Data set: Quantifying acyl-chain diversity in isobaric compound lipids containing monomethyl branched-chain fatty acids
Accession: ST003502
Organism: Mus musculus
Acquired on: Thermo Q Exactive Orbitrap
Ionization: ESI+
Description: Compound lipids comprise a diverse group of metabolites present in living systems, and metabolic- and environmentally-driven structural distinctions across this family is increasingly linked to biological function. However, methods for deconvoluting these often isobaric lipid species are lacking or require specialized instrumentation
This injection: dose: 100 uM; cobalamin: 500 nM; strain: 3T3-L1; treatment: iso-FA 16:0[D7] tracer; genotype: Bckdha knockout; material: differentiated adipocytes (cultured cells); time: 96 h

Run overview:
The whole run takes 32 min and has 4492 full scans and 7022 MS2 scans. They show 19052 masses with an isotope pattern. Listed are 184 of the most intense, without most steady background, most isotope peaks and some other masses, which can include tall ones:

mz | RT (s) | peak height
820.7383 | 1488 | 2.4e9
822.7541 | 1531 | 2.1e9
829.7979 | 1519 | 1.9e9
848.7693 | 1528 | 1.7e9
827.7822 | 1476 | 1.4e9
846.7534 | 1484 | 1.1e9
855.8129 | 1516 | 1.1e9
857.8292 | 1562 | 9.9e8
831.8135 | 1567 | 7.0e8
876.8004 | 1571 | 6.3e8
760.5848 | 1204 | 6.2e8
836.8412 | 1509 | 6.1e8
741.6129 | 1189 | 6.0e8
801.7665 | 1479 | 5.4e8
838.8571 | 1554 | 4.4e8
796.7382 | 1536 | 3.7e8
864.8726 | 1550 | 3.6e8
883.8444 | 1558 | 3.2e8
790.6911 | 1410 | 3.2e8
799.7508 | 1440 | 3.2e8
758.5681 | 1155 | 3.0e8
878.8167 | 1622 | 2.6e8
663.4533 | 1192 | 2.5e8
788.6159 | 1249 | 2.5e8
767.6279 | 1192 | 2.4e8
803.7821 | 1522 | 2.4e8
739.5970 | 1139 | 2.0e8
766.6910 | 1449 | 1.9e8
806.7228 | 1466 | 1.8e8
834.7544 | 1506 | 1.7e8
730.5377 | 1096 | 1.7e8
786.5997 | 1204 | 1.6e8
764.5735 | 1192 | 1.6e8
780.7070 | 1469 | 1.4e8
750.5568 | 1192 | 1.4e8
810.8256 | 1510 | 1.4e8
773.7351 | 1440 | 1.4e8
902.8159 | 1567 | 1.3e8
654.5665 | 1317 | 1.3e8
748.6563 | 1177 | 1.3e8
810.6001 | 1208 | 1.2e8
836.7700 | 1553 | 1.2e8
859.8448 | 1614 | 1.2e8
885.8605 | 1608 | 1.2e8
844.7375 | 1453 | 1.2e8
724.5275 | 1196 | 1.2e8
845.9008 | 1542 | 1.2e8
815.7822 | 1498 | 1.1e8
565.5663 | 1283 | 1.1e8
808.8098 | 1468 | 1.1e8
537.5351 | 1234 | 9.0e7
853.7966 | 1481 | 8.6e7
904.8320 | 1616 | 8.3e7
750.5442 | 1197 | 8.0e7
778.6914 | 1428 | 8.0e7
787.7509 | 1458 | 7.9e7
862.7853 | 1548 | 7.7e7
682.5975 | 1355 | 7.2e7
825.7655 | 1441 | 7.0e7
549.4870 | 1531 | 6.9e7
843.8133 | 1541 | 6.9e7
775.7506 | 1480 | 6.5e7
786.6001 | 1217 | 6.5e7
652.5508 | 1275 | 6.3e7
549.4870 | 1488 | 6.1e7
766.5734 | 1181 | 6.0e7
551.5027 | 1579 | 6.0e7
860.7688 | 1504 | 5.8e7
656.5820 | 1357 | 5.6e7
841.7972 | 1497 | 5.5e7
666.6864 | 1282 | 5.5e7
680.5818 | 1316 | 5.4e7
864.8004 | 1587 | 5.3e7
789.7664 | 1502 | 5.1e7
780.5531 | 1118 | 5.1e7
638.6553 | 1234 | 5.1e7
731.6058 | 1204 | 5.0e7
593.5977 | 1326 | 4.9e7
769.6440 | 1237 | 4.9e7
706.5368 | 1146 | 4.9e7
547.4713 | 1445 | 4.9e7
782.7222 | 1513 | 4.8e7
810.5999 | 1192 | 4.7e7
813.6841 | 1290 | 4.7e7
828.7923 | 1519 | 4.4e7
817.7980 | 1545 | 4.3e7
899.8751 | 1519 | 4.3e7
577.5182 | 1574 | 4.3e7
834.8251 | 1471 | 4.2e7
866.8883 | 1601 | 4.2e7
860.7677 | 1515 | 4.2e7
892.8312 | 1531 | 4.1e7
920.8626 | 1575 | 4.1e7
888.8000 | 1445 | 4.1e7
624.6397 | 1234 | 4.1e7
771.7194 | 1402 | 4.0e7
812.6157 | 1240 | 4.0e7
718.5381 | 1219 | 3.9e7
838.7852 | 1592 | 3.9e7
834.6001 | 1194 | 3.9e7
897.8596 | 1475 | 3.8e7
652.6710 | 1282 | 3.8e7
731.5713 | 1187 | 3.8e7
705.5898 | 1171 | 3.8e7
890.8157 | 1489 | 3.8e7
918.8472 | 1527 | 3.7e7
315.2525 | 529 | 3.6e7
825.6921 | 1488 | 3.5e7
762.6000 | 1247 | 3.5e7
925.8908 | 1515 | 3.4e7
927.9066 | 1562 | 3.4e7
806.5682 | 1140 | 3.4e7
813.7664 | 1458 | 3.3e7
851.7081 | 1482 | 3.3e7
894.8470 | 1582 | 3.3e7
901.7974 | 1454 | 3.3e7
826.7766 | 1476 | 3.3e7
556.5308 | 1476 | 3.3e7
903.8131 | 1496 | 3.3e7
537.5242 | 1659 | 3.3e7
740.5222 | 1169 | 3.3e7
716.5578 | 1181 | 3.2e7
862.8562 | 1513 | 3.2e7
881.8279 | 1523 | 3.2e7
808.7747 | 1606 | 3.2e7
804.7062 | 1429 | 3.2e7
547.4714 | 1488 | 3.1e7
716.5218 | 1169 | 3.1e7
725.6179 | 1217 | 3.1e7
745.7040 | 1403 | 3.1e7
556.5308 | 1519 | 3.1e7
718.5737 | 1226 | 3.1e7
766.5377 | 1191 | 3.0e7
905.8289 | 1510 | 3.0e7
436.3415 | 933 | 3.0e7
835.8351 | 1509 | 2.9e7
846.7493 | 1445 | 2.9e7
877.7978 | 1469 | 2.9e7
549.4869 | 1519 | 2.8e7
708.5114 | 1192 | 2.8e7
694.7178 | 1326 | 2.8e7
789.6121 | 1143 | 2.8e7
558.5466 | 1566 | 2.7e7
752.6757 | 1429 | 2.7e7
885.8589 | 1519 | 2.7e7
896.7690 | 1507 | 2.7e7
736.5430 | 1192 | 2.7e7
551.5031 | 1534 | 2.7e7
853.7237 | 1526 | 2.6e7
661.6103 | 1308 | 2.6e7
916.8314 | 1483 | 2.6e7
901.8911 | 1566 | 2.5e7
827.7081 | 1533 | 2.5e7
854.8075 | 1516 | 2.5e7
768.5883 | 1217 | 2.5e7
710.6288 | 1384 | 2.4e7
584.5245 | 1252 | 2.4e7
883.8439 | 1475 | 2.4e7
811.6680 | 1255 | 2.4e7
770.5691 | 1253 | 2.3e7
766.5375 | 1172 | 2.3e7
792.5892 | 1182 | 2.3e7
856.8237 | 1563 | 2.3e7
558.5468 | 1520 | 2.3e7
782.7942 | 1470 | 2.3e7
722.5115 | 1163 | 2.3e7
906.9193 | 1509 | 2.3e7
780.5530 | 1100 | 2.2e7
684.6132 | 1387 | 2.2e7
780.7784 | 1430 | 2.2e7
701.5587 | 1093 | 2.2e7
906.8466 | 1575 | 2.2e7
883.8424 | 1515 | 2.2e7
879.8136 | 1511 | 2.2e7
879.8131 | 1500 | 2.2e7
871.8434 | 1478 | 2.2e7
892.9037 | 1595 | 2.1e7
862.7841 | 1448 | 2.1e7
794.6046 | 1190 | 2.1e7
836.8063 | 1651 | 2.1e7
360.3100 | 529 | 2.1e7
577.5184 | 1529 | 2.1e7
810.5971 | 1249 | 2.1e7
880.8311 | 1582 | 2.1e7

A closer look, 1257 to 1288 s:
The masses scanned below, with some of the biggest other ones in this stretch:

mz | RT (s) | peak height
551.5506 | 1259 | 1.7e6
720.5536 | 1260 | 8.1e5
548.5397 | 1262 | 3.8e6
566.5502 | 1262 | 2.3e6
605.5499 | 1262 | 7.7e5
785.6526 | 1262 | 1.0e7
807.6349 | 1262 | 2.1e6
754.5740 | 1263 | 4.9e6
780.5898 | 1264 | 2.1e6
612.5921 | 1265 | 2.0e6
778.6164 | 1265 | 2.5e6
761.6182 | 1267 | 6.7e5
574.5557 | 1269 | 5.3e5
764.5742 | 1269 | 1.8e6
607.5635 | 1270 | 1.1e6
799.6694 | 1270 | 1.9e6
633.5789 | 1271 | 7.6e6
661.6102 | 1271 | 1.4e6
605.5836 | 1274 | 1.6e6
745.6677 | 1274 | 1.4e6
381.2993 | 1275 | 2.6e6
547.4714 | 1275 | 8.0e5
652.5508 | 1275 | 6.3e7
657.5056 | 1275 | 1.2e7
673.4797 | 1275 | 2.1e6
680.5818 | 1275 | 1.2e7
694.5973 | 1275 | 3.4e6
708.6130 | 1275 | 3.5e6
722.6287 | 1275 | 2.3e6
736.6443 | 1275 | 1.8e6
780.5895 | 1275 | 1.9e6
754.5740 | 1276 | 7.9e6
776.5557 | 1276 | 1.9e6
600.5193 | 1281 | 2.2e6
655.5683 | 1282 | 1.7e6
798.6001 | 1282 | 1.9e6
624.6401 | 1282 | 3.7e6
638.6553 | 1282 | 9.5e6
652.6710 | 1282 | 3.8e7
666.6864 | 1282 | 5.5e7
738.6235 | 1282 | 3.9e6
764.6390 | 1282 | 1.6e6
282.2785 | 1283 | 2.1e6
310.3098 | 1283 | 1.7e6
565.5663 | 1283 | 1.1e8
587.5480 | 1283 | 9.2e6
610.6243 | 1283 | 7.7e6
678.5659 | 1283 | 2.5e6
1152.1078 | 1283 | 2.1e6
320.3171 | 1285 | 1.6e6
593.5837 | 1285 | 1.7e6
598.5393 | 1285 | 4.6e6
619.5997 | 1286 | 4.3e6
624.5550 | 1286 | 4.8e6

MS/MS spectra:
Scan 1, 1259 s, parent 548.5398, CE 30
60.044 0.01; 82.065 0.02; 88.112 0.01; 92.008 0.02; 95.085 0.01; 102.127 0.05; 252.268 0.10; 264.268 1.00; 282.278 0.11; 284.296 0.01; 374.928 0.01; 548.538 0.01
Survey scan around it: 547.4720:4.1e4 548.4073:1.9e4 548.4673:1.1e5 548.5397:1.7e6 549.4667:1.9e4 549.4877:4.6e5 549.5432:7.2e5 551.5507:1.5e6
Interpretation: Fragments are those of a ceramide. Mass fits Cer 18:1;O2/18:0, C36H71NO3, as [M+H-H2O]+.
Assigned peaks:
548.538 C36H70NO2+ (precursor)
282.278 C18H36NO+
264.268 C18H34N+
252.268 C17H34N+
102.127 C6H16N+

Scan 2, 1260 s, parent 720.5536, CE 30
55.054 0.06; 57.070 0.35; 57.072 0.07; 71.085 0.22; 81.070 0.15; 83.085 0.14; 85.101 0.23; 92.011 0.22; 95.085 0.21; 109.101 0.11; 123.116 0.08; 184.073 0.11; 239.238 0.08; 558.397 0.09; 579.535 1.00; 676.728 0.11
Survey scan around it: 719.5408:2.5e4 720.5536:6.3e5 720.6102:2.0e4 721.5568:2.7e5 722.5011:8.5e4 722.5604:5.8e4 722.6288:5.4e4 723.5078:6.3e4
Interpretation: Composition C39H79NO8P+; not identified further. Confidence 1.00. Likely class: Glycerophospholipids.
Assigned peaks:
579.535 C37H71O4+
184.073 C5H15NO4P+
123.116 C9H15+
109.101 C8H13+
95.085 C7H11+
85.101 C6H13+
83.085 C6H11+
81.070 C6H9+
71.085 C5H11+
57.070 C4H9+
55.054 C4H7+

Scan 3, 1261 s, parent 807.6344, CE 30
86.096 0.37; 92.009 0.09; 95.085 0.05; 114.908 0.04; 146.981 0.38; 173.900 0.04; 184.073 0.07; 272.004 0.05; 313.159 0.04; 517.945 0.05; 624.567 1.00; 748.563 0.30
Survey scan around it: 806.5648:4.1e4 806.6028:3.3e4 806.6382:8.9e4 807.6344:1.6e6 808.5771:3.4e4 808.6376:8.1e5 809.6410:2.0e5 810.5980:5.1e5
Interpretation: [M+Na]+ of SM 40:2;O2, C45H89N2O6P. Confidence 0.91.
Assigned peaks:
624.567 C40H75NNaO2+
146.981 C2H5NaO4P+
95.085 C7H11+
86.096 C5H12N+

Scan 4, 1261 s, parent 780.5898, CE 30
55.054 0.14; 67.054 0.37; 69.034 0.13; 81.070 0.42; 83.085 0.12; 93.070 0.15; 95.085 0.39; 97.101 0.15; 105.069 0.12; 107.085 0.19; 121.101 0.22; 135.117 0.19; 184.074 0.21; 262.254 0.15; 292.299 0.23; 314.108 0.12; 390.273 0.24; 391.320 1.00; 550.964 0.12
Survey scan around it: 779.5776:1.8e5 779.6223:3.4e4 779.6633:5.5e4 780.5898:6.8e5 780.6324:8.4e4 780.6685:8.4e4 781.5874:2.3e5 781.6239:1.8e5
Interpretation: Composition C45H83NO7P+; not identified further. Confidence 0.97. Likely class: Glycerophospholipids.
Assigned peaks:
391.320 C25H43O3+
292.299 C20H38N+
184.074 C5H15NO4P+
135.117 C10H15+
121.101 C9H13+
107.085 C8H11+
105.069 C8H9+
97.101 C7H13+
95.085 C7H11+
93.070 C7H9+
83.085 C6H11+
81.070 C6H9+
69.034 C4H5O+
67.054 C5H7+
55.054 C4H7+

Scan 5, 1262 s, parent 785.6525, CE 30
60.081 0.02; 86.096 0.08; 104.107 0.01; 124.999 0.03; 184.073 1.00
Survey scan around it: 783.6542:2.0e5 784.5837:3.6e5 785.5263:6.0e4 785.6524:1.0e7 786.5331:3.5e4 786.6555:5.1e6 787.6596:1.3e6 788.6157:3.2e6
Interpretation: Appears at about the same time as scan 3, and the two masses fit one molecule, C45H89N2O6P, as [M+Na]+ there and [M+H]+ here. Fragments are those of a sphingomyelin. Mass fits SM 40:2;O2, C45H89N2O6P, as [M+H]+.
Assigned peaks:
184.073 C5H15NO4P+
86.096 C5H12N+

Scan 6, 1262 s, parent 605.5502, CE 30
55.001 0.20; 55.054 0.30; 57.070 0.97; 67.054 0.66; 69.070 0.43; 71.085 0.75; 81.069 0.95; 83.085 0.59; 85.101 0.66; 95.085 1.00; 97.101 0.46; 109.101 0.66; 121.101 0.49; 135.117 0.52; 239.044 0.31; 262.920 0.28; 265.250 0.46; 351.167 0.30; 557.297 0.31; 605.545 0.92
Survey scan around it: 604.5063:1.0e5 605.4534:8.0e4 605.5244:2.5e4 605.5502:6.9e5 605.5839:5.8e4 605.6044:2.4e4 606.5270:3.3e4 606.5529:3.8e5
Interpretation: Composition C39H73O4+; not identified further. Confidence 1.00.
Assigned peaks:
605.545 C39H73O4+ (precursor)
135.117 C10H15+
121.101 C9H13+
109.101 C8H13+
97.101 C7H13+
95.085 C7H11+
85.101 C6H13+
83.085 C6H11+
81.069 C6H9+
71.085 C5H11+
69.070 C5H9+
67.054 C5H7+
57.070 C4H9+
55.054 C4H7+

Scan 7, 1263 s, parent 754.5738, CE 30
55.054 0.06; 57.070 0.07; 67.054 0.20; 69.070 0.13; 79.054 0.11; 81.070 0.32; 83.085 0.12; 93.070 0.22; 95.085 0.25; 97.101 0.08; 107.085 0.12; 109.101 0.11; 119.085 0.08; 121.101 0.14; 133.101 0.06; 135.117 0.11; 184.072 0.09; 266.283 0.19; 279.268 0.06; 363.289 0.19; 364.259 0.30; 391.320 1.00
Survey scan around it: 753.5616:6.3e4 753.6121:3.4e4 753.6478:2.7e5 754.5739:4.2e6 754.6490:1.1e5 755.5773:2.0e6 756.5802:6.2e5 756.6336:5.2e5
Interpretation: Composition C43H81NO7P+; not identified further. Confidence 1.00. Likely class: Glycerophospholipids.
Assigned peaks:
391.320 C25H43O3+
364.259 C22H36O4+•
363.289 C23H39O3+
279.268 C19H35O+
266.283 C18H36N+
184.072 C5H15NO4P+
135.117 C10H15+
133.101 C10H13+
121.101 C9H13+
119.085 C9H11+
109.101 C8H13+
107.085 C8H11+
97.101 C7H13+
95.085 C7H11+
93.070 C7H9+
83.085 C6H11+
81.070 C6H9+
79.054 C6H7+
69.070 C5H9+
67.054 C5H7+
57.070 C4H9+
55.054 C4H7+

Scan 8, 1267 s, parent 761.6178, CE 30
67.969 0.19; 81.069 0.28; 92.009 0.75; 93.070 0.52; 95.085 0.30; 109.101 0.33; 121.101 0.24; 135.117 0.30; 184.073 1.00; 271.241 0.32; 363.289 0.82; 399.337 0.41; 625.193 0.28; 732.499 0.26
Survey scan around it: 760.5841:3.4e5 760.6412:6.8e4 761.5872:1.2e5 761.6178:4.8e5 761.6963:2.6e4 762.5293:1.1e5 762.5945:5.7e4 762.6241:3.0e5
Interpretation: By mass alone: 135.117 C10H15+, 121.101 C9H13+, 109.101 C8H13+, 95.085 C7H11+, 93.070 C7H9+, 81.069 C6H9+. No confident formula. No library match.

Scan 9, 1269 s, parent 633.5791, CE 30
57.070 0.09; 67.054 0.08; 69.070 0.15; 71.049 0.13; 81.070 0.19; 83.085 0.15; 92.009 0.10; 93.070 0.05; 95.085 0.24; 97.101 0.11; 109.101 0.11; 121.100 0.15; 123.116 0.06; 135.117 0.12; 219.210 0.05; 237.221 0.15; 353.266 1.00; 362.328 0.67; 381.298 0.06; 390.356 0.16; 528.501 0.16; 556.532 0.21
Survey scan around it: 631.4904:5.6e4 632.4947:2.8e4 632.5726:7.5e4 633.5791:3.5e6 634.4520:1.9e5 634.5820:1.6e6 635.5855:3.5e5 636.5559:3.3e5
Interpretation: By mass alone: 135.117 C10H15+, 123.116 C9H15+, 121.100 C9H13+, 109.101 C8H13+, 97.101 C7H13+, 95.085 C7H11+, 93.070 C7H9+, 83.085 C6H11+, 81.070 C6H9+, 71.049 C4H7O+, 69.070 C5H9+, 67.054 C5H7+, 57.070 C4H9+. No confident formula. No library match.

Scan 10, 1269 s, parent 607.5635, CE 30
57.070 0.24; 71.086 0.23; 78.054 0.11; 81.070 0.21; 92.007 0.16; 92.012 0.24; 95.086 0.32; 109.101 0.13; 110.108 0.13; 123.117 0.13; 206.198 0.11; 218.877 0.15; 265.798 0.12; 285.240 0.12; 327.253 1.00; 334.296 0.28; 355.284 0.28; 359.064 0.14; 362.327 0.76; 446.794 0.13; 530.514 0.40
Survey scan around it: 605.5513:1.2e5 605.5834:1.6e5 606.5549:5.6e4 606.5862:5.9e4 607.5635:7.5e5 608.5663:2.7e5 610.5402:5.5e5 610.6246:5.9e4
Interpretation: By mass alone: 109.101 C8H13+, 95.086 C7H11+, 81.070 C6H9+, 71.086 C5H11+, 57.070 C4H9+. No confident formula. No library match.

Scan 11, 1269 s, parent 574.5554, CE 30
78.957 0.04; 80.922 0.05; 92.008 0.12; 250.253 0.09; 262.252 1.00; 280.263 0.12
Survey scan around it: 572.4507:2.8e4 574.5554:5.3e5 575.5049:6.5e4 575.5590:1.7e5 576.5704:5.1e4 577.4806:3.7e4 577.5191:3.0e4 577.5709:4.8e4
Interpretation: Composition C38H72NO2+; not identified further. Confidence 1.00. Likely class: Fatty Acyls.
Assigned peaks:
280.263 C18H34NO+
262.252 C18H32N+
250.253 C17H32N+

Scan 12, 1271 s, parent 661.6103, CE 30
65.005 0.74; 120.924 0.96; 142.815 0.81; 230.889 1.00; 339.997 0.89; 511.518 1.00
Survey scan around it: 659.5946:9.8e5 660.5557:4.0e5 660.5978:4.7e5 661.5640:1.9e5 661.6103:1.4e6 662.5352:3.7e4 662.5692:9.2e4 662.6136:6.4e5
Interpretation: Reads as inorganic or metal-containing ion. Confidence 0.65.

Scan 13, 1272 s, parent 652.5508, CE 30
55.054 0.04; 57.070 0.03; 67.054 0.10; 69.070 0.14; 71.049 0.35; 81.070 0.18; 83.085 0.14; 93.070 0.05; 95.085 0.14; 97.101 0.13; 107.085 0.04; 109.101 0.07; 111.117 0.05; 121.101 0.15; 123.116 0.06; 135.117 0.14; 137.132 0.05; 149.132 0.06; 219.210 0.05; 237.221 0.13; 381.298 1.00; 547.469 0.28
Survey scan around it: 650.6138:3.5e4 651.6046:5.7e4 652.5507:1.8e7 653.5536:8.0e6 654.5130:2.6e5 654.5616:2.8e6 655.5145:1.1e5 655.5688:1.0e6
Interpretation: Best ion formula, uncertain: C39H74NO6+.
Assigned peaks:
547.469 C35H63O4+
381.298 C23H41O4+
237.221 C16H29O+
219.210 C16H27+
149.132 C11H17+
137.132 C10H17+
135.117 C10H15+
123.116 C9H15+
121.101 C9H13+
111.117 C8H15+
109.101 C8H13+
107.085 C8H11+
97.101 C7H13+
95.085 C7H11+
93.070 C7H9+
83.085 C6H11+
81.070 C6H9+
71.049 C4H7O+
69.070 C5H9+
67.054 C5H7+
55.054 C4H7+

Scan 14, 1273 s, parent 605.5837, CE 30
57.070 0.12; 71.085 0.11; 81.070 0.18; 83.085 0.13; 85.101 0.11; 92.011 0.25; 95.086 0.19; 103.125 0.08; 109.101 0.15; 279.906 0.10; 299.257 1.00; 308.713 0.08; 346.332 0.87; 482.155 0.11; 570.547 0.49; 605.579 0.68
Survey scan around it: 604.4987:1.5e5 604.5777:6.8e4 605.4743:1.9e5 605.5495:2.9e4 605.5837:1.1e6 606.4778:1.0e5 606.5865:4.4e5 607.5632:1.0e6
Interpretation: Losses from the precursor: H2O + NH3 to 570.547. By mass alone: 109.101 C8H13+, 95.086 C7H11+, 85.101 C6H13+, 83.085 C6H11+, 81.070 C6H9+, 71.085 C5H11+, 57.070 C4H9+. No confident formula. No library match.

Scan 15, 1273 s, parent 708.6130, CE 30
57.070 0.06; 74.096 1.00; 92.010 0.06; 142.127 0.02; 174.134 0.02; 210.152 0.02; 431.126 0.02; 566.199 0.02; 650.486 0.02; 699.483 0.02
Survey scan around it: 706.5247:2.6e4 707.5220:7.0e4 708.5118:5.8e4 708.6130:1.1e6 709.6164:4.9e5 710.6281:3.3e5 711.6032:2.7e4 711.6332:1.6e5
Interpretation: By mass alone: 74.096 C4H12N+, 57.070 C4H9+. Ranked ion formulas (unconfirmed): C43H82NO6+ 0.83. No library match.

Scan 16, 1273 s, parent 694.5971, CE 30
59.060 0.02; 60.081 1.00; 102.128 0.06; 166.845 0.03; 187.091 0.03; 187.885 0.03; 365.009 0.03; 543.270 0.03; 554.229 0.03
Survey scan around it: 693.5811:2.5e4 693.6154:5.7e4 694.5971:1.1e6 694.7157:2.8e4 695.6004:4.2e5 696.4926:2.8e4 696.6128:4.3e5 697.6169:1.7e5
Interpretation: Best ion formula, uncertain: C42H80NO6+. This scan alone may not settle the call. Confidence 0.72.

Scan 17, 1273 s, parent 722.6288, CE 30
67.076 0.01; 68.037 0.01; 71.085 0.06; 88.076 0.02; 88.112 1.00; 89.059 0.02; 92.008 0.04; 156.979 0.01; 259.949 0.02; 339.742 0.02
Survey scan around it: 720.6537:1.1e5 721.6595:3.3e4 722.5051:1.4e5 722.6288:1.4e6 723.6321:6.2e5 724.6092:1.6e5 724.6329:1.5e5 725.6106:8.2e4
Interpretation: By mass alone: 88.112 C5H14N+, 71.085 C5H11+. Ranked ion formulas (unconfirmed): C44H84NO6+ 0.87. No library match.

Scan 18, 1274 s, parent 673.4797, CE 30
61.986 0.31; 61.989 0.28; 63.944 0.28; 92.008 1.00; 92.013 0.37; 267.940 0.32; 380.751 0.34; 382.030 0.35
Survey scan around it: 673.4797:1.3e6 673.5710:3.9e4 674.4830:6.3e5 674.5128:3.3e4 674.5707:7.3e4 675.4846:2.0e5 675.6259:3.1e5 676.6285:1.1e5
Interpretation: Elutes with scan 13, and together they fit one molecule, C39H70O6, as [M+NH4]+ there and [M+K]+ here. That would make the ion C39H70KO6+.

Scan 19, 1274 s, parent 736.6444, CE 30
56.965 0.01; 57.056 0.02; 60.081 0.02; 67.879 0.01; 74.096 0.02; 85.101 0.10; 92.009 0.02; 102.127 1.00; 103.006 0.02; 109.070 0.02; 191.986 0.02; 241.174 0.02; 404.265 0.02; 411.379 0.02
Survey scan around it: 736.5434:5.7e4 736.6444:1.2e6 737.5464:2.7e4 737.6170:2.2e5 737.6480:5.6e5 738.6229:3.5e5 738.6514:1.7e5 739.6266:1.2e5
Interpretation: Best ion formula, uncertain: C45H86NO6+. Confidence 0.65.
Assigned peaks:
85.101 C6H13+

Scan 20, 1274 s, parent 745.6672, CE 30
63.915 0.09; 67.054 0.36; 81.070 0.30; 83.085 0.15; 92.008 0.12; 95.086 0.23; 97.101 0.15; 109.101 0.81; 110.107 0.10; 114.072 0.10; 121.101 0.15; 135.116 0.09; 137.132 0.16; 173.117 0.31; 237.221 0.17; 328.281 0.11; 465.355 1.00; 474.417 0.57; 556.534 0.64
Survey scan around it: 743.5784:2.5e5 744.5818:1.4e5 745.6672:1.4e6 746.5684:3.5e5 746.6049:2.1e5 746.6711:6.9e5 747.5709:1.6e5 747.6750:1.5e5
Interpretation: By mass alone: 173.117 C9H17O3+, 137.132 C10H17+, 135.116 C10H15+, 121.101 C9H13+, 109.101 C8H13+, 97.101 C7H13+, 95.086 C7H11+, 83.085 C6H11+, 81.070 C6H9+, 67.054 C5H7+. No confident formula. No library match.

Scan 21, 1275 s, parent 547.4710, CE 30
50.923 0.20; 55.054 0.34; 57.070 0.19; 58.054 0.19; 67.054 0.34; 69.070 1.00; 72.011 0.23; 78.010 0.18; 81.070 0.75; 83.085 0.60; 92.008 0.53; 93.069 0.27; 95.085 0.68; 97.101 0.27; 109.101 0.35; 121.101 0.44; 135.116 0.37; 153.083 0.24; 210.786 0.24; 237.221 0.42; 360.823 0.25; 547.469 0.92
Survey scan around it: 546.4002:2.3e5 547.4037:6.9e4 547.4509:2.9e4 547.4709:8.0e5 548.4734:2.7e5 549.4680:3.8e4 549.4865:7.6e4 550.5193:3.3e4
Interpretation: Likely formula C35H64O5 ([M+H-H2O]+, ion C35H63O4+). Confidence 0.90. Likely class: Glycerolipids.
Assigned peaks:
547.469 C35H63O4+ (precursor)
237.221 C16H29O+
135.116 C10H15+
121.101 C9H13+
109.101 C8H13+
97.101 C7H13+
95.085 C7H11+
93.069 C7H9+
83.085 C6H11+
81.070 C6H9+
69.070 C5H9+
67.054 C5H7+
57.070 C4H9+
55.054 C4H7+

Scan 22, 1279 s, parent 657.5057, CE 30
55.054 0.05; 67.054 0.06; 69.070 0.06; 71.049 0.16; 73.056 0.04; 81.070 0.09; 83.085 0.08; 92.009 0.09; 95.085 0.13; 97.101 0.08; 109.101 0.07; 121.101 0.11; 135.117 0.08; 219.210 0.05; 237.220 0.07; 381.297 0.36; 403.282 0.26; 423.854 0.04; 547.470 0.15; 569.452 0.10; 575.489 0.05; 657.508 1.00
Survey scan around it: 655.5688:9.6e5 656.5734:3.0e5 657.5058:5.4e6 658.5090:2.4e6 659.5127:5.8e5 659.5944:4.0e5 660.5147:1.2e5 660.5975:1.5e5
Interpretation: Appears at about the same time as scan 13, and together they fit one molecule, C39H70O6, as [M+NH4]+ there and [M+Na]+ here. The ion is then C39H70NaO6+.
Assigned peaks:
657.508 C39H70NaO6+ (precursor)
569.452 C35H62NaO4+
547.470 C35H63O4+
403.282 C25H39O4+
381.297 C21H42NaO4+
237.220 C16H29O+
219.210 C16H27+
135.117 C10H15+
121.101 C9H13+
109.101 C8H13+
97.101 C7H13+
95.085 C7H11+
83.085 C6H11+
81.070 C6H9+
71.049 C4H7O+
69.070 C5H9+
67.054 C5H7+
55.054 C4H7+

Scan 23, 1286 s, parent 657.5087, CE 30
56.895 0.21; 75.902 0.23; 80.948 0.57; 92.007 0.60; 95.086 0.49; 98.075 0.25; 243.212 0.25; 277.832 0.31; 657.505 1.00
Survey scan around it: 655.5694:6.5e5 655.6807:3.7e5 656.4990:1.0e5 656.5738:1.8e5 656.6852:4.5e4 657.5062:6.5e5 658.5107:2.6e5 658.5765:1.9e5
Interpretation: This mass peaks at the same time as that of scan 13, and the two masses fit one molecule, C39H70O6, as [M+NH4]+ there and [M+Na]+ here. The ion is then C39H70NaO6+.

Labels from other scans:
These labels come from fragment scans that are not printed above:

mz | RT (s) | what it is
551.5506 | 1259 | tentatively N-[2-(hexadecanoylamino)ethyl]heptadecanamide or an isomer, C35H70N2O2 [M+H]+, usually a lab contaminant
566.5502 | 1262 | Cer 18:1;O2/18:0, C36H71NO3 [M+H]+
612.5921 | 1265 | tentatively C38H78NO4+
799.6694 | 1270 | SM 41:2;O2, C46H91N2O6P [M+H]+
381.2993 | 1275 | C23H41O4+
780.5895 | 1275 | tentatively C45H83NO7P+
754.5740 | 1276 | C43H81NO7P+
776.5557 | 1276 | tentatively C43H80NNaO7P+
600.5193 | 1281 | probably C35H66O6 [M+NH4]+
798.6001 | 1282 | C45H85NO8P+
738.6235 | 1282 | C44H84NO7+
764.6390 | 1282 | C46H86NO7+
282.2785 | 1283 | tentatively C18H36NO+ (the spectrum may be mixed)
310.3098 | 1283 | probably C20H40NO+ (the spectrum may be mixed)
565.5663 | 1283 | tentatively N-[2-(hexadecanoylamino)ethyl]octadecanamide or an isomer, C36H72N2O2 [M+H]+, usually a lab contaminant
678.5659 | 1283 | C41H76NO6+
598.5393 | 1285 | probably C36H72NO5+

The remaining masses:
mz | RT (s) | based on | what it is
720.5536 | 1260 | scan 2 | C39H79NO8P+
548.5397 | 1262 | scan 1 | Cer 18:1;O2/18:0, C36H71NO3 [M+H-H2O]+
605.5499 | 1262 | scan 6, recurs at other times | C39H73O4+ (perhaps background, or a peak's tail)
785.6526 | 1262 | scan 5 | SM 40:2;O2, C45H89N2O6P [M+H]+
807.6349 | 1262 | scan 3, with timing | probably [M+Na]+ of the molecule that gives 785.6526 (SM 40:2;O2)
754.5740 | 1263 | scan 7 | C43H81NO7P+
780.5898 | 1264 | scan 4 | C45H83NO7P+
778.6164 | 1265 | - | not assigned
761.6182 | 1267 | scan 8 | not assigned
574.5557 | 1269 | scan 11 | C38H72NO2+
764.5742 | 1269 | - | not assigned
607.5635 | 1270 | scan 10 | not assigned
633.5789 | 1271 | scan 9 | not assigned
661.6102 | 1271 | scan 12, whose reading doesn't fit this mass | not assigned
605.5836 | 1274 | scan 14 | not assigned
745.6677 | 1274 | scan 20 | not assigned
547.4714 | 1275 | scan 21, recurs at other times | probably C35H64O5 [M+H-H2O]+ (perhaps background, or a peak's tail)
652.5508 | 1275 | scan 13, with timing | probably [M+NH4]+ of the molecule that gives 657.5056 (tentatively C39H70O6)
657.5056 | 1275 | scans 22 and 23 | tentatively C39H70NaO6+, which with 652.5508 and 673.4797 fits [M+Na]+ of C39H70O6
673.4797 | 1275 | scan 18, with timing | probably [M+K]+ of the molecule that gives 657.5056 (tentatively C39H70O6)
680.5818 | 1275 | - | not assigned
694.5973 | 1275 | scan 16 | tentatively C42H80NO6+
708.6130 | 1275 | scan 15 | not assigned
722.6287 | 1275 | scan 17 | not assigned
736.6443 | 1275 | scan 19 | tentatively C45H86NO6+
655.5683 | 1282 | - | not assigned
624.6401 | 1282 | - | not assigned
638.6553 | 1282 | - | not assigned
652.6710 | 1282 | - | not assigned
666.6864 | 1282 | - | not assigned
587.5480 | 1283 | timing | probably [M+Na]+ of the molecule that gives 565.5663 (tentatively N-[2-(hexadecanoylamino)ethyl]octadecanamide or an isomer), usually a lab contaminant
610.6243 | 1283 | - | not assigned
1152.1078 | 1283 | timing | probably [2M+Na]+ of the molecule that gives 565.5663 (tentatively N-[2-(hexadecanoylamino)ethyl]octadecanamide or an isomer), usually a lab contaminant
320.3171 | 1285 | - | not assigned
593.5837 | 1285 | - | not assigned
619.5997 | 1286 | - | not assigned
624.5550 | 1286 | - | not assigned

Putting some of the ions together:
- At 1262 s, 2 masses probably come from one molecule, SM 40:2;O2 (C45H89N2O6P): 785.6526 [M+H]+ and 807.6349 [M+Na]+.
- At 1275 s, 3 masses probably come from one molecule, C39H70O6: 657.5056 [M+Na]+, 652.5508 [M+NH4]+ and 673.4797 [M+K]+.
- At 1283 s, 3 masses probably come from one molecule, tentatively N-[2-(hexadecanoylamino)ethyl]octadecanamide or an isomer (C36H72N2O2), usually a lab contaminant: 565.5663 [M+H]+, 587.5480 [M+Na]+ and 1152.1078 [2M+Na]+.